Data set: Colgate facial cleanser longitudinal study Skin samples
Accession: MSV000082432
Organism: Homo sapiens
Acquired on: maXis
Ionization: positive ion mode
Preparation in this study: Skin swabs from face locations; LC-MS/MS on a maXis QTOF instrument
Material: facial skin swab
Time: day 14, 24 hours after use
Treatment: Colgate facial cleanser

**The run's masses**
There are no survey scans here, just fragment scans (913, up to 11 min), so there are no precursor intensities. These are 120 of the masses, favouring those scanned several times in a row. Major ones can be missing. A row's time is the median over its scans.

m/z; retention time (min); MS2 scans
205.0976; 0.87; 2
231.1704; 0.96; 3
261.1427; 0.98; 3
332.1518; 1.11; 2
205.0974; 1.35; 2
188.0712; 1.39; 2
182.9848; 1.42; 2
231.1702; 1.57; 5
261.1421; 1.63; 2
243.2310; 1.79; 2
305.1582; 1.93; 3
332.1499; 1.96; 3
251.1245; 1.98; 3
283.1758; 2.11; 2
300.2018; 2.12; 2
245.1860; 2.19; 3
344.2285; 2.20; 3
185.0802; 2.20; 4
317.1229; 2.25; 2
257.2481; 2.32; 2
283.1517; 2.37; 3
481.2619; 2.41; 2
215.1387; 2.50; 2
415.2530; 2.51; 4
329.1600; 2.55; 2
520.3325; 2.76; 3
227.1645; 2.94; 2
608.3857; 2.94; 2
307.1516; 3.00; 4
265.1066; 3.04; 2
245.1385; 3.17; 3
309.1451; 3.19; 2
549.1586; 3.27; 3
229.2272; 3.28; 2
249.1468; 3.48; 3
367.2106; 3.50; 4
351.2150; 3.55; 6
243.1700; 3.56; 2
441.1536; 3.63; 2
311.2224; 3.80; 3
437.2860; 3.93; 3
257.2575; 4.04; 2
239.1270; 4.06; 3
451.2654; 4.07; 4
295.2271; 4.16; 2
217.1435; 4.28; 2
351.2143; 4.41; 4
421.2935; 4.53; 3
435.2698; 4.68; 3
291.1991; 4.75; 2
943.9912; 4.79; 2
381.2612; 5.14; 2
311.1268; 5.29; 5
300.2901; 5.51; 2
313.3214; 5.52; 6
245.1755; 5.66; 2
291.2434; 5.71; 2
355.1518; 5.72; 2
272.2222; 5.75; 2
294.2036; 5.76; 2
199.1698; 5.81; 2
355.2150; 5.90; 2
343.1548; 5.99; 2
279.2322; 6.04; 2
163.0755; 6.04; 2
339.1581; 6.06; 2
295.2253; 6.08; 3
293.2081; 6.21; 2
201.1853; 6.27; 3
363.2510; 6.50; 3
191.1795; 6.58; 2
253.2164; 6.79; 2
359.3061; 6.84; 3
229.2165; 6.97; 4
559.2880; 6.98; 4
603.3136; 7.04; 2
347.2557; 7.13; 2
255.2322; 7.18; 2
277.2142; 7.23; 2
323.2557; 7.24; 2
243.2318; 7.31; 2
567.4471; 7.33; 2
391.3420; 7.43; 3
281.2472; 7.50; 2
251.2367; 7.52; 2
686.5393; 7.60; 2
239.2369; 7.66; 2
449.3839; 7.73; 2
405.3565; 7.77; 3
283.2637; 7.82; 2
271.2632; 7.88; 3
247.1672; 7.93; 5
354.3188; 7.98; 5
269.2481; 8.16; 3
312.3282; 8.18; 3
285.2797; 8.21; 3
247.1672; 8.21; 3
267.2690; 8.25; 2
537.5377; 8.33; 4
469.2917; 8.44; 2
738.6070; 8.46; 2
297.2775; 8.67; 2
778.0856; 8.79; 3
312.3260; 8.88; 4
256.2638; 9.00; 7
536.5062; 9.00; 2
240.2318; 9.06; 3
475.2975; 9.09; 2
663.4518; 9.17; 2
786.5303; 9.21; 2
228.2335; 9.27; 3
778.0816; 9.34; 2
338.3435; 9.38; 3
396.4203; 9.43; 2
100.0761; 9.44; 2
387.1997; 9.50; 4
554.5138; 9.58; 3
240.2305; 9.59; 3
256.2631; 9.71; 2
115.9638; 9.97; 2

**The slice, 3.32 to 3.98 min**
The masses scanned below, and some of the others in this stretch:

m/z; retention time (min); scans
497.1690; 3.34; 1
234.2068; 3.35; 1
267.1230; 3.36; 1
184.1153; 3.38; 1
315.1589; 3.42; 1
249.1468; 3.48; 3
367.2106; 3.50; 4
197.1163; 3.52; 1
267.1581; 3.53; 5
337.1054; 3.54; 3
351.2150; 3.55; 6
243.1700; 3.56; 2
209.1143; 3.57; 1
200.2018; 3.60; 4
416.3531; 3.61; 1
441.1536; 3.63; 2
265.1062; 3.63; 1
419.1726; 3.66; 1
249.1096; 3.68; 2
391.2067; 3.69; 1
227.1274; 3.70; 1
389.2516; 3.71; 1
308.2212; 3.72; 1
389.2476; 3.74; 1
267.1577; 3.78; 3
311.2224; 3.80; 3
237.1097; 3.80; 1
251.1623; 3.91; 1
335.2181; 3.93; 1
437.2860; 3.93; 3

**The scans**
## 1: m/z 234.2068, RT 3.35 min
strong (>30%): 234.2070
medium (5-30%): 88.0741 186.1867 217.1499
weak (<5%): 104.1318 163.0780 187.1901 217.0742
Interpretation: Composition C12H28NO3+; not identified further. A better scan would help confirm this.

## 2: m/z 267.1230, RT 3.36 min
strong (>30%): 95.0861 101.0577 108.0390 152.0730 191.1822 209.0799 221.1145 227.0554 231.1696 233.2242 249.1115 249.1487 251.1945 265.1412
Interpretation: Neutral losses: H2O to 249.1115. Fragments with one fitting formula: 95.0861 C7H11+.

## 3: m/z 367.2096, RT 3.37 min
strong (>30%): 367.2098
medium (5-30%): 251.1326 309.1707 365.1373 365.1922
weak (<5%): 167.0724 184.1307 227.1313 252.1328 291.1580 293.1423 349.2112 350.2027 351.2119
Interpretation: Best ion formula, uncertain: C18H32NaO6+. A better scan would help confirm this.

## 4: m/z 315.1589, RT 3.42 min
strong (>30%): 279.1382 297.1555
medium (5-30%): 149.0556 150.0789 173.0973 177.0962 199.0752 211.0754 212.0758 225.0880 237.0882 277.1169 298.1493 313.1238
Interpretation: C19H23O4+; most likely C19H22O4 as [M+H]+. No structure assigned. Some main peaks are unassigned, so the spectrum may be mixed.

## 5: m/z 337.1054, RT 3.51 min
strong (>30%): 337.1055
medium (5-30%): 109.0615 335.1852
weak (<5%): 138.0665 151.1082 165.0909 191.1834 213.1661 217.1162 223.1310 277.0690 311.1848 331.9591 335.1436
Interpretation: Best ion formula, uncertain: C18H18NaO5+. Another ion of the same compound would help confirm this.

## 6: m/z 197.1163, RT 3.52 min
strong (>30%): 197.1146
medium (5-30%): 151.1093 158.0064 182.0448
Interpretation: Best ion formula, uncertain: C9H18NaO3+. Another ion of the same compound would help confirm this.

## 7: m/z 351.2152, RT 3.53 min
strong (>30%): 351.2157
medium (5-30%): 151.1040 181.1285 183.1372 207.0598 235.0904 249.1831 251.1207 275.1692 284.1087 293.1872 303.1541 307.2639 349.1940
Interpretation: Best ion formula, uncertain: C20H31O5+. A better scan would help confirm this.

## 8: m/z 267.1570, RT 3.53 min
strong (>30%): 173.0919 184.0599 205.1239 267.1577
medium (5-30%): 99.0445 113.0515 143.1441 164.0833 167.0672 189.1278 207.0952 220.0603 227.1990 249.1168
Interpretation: Composition C15H23O4+; not identified further. A better scan would help confirm this.

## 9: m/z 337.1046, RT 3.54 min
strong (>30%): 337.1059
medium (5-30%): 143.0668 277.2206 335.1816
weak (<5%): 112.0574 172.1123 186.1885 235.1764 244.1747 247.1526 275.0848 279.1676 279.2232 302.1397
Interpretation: Best ion formula, uncertain: C18H18NaO5+. Another ion of the same compound would help confirm this.

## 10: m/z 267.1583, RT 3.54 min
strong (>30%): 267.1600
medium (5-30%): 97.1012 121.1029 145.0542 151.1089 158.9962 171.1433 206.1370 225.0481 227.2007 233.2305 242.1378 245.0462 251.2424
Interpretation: Best ion formula, uncertain: C15H23O4+. A better scan would help confirm this.

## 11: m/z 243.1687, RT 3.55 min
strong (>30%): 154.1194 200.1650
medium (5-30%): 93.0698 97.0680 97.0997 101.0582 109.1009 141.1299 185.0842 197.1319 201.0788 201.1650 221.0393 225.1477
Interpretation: Fragments with one fitting formula: 109.1009 C8H13+, 97.0997 C7H13+, 93.0698 C7H9+.

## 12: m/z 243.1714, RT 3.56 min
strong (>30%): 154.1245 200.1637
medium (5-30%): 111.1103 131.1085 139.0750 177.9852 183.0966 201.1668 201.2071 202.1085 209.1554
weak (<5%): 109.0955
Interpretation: Best ion formula, uncertain: C12H23N2O3+. A better scan would help confirm this.

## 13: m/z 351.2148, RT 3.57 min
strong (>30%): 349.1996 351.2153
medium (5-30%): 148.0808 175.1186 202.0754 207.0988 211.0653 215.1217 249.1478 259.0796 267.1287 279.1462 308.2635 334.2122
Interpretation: Best ion formula, uncertain: C20H31O5+. A better scan would help confirm this.

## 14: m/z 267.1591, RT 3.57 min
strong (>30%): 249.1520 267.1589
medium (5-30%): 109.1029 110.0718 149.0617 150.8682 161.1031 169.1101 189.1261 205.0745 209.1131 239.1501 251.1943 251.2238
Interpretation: Best ion formula, uncertain: C15H23O4+. A better scan would help confirm this.

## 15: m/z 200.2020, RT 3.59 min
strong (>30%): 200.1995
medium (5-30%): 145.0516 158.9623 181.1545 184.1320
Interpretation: Best ion formula, uncertain: C12H26NO+. A better scan would help confirm this.

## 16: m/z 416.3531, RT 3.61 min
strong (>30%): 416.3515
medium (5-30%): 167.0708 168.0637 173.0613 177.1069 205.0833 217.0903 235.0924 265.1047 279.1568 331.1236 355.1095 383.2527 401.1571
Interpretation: Best ion formula, uncertain: C27H46NO2+. A better scan would help confirm this.

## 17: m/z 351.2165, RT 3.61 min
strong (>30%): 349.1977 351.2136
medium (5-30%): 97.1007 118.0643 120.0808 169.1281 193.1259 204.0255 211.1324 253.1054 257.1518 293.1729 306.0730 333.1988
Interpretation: Fragments with one fitting formula: 120.0808 C8H10N+, 97.1007 C7H13+. Commonly read as 120.0808 (phenylalanine immonium), though other structures fit.

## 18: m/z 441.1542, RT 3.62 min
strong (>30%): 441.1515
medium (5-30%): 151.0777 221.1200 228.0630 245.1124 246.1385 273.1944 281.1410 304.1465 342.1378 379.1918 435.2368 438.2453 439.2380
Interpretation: Best ion formula, uncertain: C22H26NaO8+. A better scan would help confirm this.

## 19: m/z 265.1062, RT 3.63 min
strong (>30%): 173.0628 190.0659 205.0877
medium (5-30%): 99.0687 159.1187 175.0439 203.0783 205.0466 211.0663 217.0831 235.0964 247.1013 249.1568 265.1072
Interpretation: Best ion formula, uncertain: C14H17O5+. Some main peaks are unassigned, so the spectrum may be mixed.

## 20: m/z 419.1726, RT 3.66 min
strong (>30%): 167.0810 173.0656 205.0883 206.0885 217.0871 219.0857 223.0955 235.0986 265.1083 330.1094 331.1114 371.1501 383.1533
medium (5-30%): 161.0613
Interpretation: Composition C22H27O8+; not identified further. A better scan would help confirm this.

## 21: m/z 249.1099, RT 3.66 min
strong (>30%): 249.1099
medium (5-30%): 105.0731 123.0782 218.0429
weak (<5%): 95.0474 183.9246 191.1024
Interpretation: Best ion formula, uncertain: C12H18NaO4+.

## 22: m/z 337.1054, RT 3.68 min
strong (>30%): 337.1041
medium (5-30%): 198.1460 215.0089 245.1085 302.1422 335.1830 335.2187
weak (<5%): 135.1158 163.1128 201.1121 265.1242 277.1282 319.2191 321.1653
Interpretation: Best ion formula, uncertain: C18H18NaO5+. Another ion of the same compound would help confirm this.

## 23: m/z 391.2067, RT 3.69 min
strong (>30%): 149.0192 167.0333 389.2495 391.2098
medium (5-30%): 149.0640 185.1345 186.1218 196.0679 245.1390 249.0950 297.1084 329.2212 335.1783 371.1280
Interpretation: Best ion formula, uncertain: C20H32NaO6+. A better scan would help confirm this.

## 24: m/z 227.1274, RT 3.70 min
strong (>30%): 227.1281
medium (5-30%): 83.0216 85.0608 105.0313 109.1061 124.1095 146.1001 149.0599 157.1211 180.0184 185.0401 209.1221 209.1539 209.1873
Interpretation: Composition C12H19O4+; not identified further. A better scan would help confirm this.

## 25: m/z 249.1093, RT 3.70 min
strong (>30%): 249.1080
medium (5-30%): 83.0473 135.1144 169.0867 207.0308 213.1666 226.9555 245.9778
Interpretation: C12H18NaO4+; most likely C12H18O4 as [M+Na]+. No structure assigned.

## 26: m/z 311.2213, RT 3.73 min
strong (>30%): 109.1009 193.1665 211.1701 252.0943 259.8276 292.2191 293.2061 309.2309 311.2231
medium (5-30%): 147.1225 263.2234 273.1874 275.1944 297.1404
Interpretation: C18H31O4+; most likely C18H30O4 as [M+H]+. No structure assigned. Some main peaks are unassigned, so the spectrum may be mixed.

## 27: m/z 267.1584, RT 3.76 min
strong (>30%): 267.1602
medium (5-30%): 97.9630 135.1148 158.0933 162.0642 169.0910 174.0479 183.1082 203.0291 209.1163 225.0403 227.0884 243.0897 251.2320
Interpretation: Composition C15H23O4+; not identified further. A better scan would help confirm this.

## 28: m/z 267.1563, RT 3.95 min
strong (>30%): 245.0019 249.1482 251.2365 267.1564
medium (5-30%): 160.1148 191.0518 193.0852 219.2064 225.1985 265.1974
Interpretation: Best ion formula, uncertain: C15H23O4+. A better scan would help confirm this.

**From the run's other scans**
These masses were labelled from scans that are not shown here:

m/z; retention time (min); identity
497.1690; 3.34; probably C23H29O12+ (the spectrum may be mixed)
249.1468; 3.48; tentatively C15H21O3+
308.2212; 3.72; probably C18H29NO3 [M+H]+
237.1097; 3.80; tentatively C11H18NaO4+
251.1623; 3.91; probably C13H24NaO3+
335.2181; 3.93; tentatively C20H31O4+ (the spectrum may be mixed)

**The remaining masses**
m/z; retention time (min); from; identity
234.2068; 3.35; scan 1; probably C12H28NO3+
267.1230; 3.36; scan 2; unknown
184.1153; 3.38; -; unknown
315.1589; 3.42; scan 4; probably C19H22O4 [M+H]+ (the spectrum may be mixed)
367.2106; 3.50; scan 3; tentatively C18H32NaO6+
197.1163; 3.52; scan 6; tentatively C9H18NaO3+
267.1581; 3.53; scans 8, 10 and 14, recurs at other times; probably C15H23O4+ (perhaps background, or a peak's tail)
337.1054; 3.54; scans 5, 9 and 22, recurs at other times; tentatively C18H18NaO5+ (perhaps background, or a peak's tail)
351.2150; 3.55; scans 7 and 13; tentatively C20H31O5+
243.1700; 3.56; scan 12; tentatively C12H23N2O3+
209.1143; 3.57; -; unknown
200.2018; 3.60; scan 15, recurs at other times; tentatively C12H26NO+ (perhaps background, or a peak's tail)
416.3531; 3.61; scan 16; tentatively C27H46NO2+
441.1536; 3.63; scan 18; tentatively C22H26NaO8+
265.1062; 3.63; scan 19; tentatively C14H17O5+ (the spectrum may be mixed)
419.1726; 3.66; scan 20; probably C22H27O8+
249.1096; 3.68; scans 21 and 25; probably C12H18O4 [M+Na]+
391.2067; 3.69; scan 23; tentatively C20H32NaO6+
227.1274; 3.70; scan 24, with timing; probably [M+H]+ of the molecule that gives 249.1096 (C12H18O4)
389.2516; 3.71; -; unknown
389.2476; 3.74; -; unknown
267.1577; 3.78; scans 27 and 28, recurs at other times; probably C15H23O4+ (perhaps background, or a peak's tail)
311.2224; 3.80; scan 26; probably C18H30O4 [M+H]+ (the spectrum may be mixed)
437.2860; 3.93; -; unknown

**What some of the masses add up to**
- At 3.68 min, 2 masses probably come from one molecule, C12H18O4: 249.1096 [M+Na]+ and 227.1274 [M+H]+.